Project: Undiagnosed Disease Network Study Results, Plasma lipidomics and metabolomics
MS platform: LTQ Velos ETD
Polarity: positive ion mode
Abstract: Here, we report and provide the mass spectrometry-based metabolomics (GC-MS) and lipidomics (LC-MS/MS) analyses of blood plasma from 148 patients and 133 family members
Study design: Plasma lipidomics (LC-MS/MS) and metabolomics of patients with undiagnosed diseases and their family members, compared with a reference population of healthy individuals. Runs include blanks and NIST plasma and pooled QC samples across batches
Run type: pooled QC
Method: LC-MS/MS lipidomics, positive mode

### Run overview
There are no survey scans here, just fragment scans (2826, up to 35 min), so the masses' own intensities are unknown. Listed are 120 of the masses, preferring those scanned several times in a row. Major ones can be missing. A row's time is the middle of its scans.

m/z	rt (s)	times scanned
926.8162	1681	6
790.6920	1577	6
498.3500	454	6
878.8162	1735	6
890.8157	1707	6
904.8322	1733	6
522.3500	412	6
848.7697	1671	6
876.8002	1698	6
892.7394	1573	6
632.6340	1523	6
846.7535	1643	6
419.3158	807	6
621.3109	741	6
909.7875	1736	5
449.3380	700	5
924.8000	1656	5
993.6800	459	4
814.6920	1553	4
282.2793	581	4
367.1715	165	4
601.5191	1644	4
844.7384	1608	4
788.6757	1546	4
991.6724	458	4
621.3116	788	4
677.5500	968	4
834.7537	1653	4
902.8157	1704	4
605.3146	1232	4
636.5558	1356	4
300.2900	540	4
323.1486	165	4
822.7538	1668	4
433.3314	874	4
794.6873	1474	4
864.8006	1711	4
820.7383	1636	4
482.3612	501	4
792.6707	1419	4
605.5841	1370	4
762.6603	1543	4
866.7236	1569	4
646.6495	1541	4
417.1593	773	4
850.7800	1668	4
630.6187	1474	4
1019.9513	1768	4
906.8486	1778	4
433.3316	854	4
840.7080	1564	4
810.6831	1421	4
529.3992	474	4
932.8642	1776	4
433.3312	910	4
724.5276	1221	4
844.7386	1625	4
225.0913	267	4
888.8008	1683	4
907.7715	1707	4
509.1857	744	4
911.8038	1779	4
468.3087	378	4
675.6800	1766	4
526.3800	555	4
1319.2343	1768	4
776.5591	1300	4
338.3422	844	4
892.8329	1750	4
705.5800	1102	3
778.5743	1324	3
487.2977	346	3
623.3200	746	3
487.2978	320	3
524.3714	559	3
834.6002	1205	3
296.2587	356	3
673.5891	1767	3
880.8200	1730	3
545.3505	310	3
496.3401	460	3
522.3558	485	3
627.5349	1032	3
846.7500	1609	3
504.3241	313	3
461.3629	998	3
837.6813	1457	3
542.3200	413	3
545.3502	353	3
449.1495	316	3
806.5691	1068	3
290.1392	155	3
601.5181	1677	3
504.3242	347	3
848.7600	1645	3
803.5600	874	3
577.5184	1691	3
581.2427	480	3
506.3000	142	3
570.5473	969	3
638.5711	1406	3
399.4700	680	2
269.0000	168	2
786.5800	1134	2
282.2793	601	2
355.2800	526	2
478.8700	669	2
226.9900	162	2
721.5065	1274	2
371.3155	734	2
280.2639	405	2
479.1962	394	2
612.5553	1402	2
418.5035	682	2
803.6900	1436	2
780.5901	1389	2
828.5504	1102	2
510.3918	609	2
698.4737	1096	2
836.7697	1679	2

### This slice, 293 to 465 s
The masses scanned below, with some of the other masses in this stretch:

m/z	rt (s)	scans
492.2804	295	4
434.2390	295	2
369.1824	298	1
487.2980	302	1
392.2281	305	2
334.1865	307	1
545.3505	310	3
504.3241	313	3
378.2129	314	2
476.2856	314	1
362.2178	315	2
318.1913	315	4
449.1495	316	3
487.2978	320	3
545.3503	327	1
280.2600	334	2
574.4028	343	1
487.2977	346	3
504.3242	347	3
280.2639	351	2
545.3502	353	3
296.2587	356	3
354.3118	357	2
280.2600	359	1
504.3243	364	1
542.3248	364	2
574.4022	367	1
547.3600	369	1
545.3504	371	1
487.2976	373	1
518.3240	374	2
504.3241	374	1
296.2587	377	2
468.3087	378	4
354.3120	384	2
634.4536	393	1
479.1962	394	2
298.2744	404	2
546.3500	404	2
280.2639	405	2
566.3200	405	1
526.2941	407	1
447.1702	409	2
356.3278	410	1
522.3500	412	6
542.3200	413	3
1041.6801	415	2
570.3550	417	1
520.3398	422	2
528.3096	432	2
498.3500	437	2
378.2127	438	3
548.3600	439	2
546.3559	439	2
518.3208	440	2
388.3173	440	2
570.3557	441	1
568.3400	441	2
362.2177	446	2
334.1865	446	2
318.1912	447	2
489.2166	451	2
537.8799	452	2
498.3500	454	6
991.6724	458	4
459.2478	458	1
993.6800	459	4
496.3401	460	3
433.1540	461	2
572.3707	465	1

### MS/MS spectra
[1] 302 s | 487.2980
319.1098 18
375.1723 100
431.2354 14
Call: Assigned product ions: 431.2354 C25H36O4P+, 375.1723 C21H28O4P+, 319.1098 C17H20O4P+. [M+H]+ of C29H43O4P; best candidate, uncertain: CC(C)(C)c1cc2c(c(C(C)(C)C)c1)OP(=O)(O)Oc1c(cc(C(C)(C)C)cc1C(C)(C)C)C2. Likely class: Organic phosphoric acids and derivatives.
Structure candidates for C29H43O4P [M+H]+, most likely first: CC(C)(C)c1cc2c(c(C(C)(C)C)c1)OP(=O)(O)Oc1c(cc(C(C)(C)C)cc1C(C)(C)C)C2: 53%; CC(C)(C)c1ccc2c(C(C)(C)C)c1Cc1c(C(C)(C)C)ccc(c1C(C)(C)C)OP(=O)(O)O2: 4%; COP1(=O)Oc2c(cc(C(C)(C)C)cc2C(C)(C)C)-c2cc(C(C)(C)C)cc(C(C)(C)C)c2O1: 4%; CC(C)(C)c1cc2c(c(C(C)(C)C)c1)Cc1c(cc(C(C)(C)C)cc1C(C)(C)C)OP(=O)(O)O2: 4%; not listed: 35%

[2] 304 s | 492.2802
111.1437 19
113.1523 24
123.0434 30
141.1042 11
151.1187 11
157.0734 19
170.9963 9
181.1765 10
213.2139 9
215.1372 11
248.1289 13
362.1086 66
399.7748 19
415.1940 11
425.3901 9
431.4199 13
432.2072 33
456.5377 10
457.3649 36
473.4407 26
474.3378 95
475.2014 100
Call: Composition C23H42NO10+; not identified further. This scan alone may not settle the call.

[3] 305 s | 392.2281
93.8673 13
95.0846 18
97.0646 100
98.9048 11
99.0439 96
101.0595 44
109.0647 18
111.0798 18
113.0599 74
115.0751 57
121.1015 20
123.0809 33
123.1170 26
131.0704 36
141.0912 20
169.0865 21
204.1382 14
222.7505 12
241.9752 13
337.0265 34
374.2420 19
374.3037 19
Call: Ion formula probably C18H34NO8+. This scan alone may not settle the call.

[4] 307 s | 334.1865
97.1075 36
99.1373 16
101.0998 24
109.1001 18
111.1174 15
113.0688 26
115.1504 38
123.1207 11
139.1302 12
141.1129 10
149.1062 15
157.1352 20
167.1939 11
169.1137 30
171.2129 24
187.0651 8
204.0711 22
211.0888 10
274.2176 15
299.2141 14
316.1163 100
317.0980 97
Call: Ion formula probably C15H28NO7+. This scan alone may not settle the call.

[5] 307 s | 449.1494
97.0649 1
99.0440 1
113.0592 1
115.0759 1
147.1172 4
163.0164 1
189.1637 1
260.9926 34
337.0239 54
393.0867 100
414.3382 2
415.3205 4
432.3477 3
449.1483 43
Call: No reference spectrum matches. Tentative formulas, best first: C20H25N4O6S+ 0.28. Mass differences fit C4H8 to 393.0867.

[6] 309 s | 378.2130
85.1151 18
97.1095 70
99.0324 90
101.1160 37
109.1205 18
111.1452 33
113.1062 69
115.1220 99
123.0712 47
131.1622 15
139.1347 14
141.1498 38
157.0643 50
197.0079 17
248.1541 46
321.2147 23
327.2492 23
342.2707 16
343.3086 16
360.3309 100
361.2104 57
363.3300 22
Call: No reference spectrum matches. No confident formula.

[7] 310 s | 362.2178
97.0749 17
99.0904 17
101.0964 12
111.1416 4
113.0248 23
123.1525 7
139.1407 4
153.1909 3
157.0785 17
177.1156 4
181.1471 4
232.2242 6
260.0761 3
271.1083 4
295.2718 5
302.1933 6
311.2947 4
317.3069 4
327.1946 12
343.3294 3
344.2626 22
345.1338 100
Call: Composition C17H32NO7+; not identified further. This scan alone may not settle the call.

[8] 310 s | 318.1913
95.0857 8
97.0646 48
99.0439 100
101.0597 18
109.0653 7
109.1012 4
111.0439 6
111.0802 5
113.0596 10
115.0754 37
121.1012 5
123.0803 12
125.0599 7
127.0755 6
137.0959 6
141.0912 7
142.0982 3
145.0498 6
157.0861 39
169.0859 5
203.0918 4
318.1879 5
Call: Likely formula C15H24O6 ([M+NH4]+, ion C15H28NO6+).
Structure candidates for C15H24O6 [M+NH4]+, most likely first: CC=COC1C(C2COC(C)(C)O2)OC2OC(C)(C)OC21: 11%; not listed: 89%

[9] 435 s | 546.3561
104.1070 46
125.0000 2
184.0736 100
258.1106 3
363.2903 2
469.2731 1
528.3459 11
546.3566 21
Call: Fragments: 528.3459 C28H51NO6P+, 184.0736 C5H15NO4P+, 104.1070 C5H14NO+. Fragments are those of a lysophosphatidylcholine. Mass fits LPC 20:3, C28H52NO7P, as [M+H]+. Double-bond position and branching are not determined.

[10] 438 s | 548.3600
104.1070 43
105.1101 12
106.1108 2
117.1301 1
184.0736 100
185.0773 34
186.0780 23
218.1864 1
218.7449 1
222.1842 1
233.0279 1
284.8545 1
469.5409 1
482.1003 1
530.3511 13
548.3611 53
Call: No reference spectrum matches. No confident formula. Mass differences fit H2O to 530.3511. Low-mass fragments fit 104.1070 C5H14NO+.

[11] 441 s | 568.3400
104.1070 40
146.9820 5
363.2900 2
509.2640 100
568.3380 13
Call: Comes out with scan 9, and together they fit one molecule, C28H52NO7P, as [M+H]+ there and [M+Na]+ here. So this ion is probably C28H52NNaO7P+.

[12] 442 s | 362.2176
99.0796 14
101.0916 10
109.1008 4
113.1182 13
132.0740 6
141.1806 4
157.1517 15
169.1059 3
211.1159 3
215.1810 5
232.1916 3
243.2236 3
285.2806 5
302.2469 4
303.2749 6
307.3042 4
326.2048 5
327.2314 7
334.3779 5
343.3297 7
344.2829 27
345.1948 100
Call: Composition C17H32NO7+; not identified further. This scan alone may not settle the call.

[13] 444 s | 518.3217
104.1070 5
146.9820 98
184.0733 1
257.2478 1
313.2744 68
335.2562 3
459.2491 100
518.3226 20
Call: Peaks explained: 459.2491 C21H41NaO7P+, 146.9820 C2H5NaO4P+. Tentatively the lipid LPC 16:0 (C24H50NO7P, [M+Na]+).

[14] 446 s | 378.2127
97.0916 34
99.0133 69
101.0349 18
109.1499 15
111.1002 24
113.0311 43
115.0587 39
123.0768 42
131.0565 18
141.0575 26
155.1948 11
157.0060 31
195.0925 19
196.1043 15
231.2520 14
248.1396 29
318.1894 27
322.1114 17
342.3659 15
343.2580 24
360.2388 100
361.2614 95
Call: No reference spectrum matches. No confident formula. Low-mass fragments fit 101.0349 C3H5N2O2+.

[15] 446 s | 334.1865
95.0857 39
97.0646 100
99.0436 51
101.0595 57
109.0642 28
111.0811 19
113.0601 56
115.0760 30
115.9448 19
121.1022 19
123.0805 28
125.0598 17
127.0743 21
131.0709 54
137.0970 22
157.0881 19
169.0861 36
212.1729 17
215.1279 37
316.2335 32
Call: Fragment formulas: 113.0601 C6H9O2+, 101.0595 C5H9O2+, 97.0646 C6H9O+. Likely formula C15H24O7 ([M+NH4]+, ion C15H28NO7+).

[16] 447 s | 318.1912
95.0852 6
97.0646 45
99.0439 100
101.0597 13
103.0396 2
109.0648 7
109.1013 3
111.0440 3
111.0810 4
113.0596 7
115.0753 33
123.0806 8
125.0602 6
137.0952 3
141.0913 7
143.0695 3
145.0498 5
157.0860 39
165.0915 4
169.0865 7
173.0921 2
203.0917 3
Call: Fragments: 157.0860 C8H13O3+, 99.0439 C5H7O2+, 97.0646 C6H9O+. Likely formula C15H24O6 ([M+NH4]+, ion C15H28NO6+).
Structure candidates for C15H24O6 [M+NH4]+, most likely first: CC=COC1C(C2COC(C)(C)O2)OC2OC(C)(C)OC21: 11%; not listed: 89%

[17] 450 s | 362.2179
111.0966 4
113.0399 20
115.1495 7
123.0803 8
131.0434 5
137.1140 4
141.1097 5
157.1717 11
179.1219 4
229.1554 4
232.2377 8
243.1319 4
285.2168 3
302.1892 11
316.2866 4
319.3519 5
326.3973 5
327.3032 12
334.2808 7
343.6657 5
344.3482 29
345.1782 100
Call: Composition C17H32NO7+; not identified further. This scan alone may not settle the call.

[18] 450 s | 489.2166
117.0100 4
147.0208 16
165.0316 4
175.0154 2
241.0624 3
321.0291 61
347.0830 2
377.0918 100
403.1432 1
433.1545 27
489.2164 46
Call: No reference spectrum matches. Tentative formulas, best first: C28H35NaO4P+ 0.12. Mass differences fit C4H8 to 433.1545.

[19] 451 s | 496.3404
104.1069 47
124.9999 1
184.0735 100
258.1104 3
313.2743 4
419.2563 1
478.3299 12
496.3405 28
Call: Assigned product ions: 184.0735 C5H15NO4P+, 104.1069 C5H14NO+. [M+H]+ of LPC 16:0, C24H50NO7P (rule-based lipid annotation). The spectrum gives chain length, not branching or attachment site.

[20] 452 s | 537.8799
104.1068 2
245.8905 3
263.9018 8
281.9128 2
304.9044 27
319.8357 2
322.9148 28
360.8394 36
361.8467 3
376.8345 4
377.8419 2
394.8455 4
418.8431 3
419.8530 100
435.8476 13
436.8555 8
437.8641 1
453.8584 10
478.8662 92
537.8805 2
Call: Reads as inorganic or metal-containing ion.

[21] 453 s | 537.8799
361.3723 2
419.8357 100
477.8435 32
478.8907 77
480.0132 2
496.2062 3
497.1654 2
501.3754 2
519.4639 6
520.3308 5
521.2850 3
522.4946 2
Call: Reads as inorganic or metal-containing ion.

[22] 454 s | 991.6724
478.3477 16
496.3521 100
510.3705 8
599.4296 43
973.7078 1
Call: Elutes with scan 19, and together they fit one molecule, C24H50NO7P, as [M+H]+ there and [2M+H]+ here. The ion is then C48H101N2O14P2+.

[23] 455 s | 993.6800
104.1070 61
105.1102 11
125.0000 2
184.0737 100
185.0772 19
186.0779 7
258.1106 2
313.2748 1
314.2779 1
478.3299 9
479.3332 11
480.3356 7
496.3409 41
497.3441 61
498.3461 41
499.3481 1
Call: Ion formula probably C48H101N2O14P2+. The selected precursor is its M+2 isotope peak.

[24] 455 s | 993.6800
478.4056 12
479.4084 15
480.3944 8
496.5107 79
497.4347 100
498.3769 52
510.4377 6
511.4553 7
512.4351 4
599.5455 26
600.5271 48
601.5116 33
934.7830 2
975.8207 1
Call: Ion formula probably C48H101N2O14P2+. The selected precursor is its M+2 isotope peak.

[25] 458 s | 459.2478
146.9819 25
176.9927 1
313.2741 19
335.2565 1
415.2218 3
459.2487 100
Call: Fragments: 415.2218 C19H37NaO6P+, 313.2741 C19H37O3+, 146.9819 C2H5NaO4P+. Tentatively C=COP(=O)(O)OCC(O)COC(=O)CCCCCCCCCCCCCCC or a related isomer (C21H41O7P, [M+Na]+). Likely class: Glycerophospholipids.
Structure candidates for C21H41O7P [M+Na]+, most likely first: C=COP(=O)(O)OCC(O)COC(=O)CCCCCCCCCCCCCCC: 25%; CCCCCCCCCCCCCCCC(=O)OCC(O)COP1(=O)OCCO1 (in silico): 10%; not listed: 65%

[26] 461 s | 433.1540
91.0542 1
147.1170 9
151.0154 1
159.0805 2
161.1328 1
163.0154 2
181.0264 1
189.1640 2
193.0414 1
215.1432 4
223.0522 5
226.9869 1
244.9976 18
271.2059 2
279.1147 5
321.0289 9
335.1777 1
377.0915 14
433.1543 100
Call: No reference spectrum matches. Tentative formulas, best first: C24H27NaO4P+ 0.24. Mass differences fit C4H8 to 377.0915. Low-mass fragments fit 161.1328 C12H17+, 147.1170 C11H15+.

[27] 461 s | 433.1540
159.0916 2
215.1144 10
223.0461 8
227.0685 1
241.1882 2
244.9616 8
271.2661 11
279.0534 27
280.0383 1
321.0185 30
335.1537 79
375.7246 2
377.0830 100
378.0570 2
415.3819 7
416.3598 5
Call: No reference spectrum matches. Tentative formulas, best first: C20H25N4O5S+ 0.17.

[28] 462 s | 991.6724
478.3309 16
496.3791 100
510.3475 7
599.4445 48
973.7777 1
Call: Elutes with scan 19, and together they fit one molecule, C24H50NO7P, as [M+H]+ there and [2M+H]+ here. The ion is then C48H101N2O14P2+.

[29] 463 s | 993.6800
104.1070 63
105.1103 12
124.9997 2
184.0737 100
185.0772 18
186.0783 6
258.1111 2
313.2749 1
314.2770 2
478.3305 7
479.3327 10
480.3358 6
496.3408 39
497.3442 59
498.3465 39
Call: Ion formula probably C48H101N2O14P2+. The selected precursor is its M+2 isotope peak.

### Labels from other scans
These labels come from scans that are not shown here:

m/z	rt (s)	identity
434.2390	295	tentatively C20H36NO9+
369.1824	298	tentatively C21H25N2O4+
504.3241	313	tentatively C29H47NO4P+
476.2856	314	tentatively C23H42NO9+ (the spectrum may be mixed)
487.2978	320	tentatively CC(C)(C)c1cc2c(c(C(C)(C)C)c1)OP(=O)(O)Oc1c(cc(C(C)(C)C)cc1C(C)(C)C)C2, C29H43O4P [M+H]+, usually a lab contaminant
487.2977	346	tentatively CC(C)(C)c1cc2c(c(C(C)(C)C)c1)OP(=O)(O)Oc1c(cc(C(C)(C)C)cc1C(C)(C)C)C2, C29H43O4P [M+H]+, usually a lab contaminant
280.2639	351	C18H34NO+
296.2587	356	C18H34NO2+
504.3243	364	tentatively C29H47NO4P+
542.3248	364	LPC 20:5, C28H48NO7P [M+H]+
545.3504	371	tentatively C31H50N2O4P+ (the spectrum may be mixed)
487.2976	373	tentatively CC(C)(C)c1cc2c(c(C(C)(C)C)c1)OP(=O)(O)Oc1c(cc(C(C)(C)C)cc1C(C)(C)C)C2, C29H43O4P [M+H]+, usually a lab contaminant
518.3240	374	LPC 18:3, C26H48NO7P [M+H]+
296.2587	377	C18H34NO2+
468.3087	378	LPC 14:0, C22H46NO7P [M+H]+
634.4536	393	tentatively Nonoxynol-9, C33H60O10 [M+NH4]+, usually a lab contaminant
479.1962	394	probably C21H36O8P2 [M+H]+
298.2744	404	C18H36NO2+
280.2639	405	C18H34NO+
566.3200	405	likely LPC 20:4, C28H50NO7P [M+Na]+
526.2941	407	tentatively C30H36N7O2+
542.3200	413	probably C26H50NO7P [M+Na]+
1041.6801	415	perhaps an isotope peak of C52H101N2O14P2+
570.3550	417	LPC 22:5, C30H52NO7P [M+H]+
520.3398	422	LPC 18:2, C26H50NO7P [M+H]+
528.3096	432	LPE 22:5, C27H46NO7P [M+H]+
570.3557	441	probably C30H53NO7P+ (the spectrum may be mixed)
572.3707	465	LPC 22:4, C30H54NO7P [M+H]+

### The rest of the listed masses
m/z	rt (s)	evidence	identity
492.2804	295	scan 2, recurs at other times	probably C23H42NO10+ (perhaps background, or a peak's tail)
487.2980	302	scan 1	tentatively CC(C)(C)c1cc2c(c(C(C)(C)C)c1)OP(=O)(O)Oc1c(cc(C(C)(C)C)cc1C(C)(C)C)C2, C29H43O4P [M+H]+, usually a lab contaminant
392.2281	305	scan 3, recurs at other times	tentatively C18H34NO8+ (perhaps background, or a peak's tail)
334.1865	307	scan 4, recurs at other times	tentatively C15H28NO7+ (perhaps background, or a peak's tail)
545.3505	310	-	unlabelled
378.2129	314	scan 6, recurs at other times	unlabelled (perhaps background, or a peak's tail)
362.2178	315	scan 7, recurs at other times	probably C17H32NO7+ (perhaps background, or a peak's tail)
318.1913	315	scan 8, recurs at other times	probably C15H24O6 [M+NH4]+ (perhaps background, or a peak's tail)
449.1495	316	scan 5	unlabelled
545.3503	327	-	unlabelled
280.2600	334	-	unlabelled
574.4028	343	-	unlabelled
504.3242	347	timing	probably [M+NH4]+ of the molecule that gives 487.2977 (C29H43O4P), usually a lab contaminant
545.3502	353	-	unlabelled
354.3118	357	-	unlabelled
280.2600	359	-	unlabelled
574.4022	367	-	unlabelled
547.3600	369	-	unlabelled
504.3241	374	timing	probably [M+NH4]+ of the molecule that gives 487.2976 (C29H43O4P), usually a lab contaminant
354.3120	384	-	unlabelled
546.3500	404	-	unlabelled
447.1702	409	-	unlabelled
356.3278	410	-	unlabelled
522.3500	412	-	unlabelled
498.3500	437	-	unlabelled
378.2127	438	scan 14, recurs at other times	unlabelled (perhaps background, or a peak's tail)
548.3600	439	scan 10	unlabelled
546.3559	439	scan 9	LPC 20:3, C28H52NO7P [M+H]+
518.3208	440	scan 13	tentatively LPC 16:0, C24H50NO7P [M+Na]+
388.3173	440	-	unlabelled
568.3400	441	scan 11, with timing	probably [M+Na]+ of the molecule that gives 546.3559 (LPC 20:3)
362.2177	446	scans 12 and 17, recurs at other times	probably C17H32NO7+ (perhaps background, or a peak's tail)
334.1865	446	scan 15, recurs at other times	probably C15H24O7 [M+NH4]+ (perhaps background, or a peak's tail)
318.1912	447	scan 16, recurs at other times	probably C15H24O6 [M+NH4]+ (perhaps background, or a peak's tail)
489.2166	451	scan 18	unlabelled
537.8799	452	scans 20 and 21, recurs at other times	probably an inorganic or metal-containing ion (perhaps background, or a peak's tail)
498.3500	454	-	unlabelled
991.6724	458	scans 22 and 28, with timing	probably [2M+H]+ of the molecule that gives 496.3401 (LPC 16:0)
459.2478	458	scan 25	tentatively C=COP(=O)(O)OCC(O)COC(=O)CCCCCCCCCCCCCCC or an isomer, C21H41O7P [M+Na]+
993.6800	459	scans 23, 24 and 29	perhaps an isotope peak of C48H101N2O14P2+
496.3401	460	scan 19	LPC 16:0, C24H50NO7P [M+H]+
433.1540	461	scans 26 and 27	unlabelled

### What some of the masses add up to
- At 346 s, 2 masses probably come from one molecule, tentatively CC(C)(C)c1cc2c(c(C(C)(C)C)c1)OP(=O)(O)Oc1c(cc(C(C)(C)C)cc1C(C)(C)C)C2 (C29H43O4P), usually a lab contaminant: 487.2977 [M+H]+ and 504.3242 [M+NH4]+.
- At 373 s, 2 masses probably come from one molecule, tentatively CC(C)(C)c1cc2c(c(C(C)(C)C)c1)OP(=O)(O)Oc1c(cc(C(C)(C)C)cc1C(C)(C)C)C2 (C29H43O4P), usually a lab contaminant: 487.2976 [M+H]+ and 504.3241 [M+NH4]+.
- At 439 s, 2 masses probably come from one molecule, LPC 20:3 (C28H52NO7P): 546.3559 [M+H]+ and 568.3400 [M+Na]+.
- At 460 s, 2 masses probably come from one molecule, LPC 16:0 (C24H50NO7P): 496.3401 [M+H]+ and 991.6724 [2M+H]+.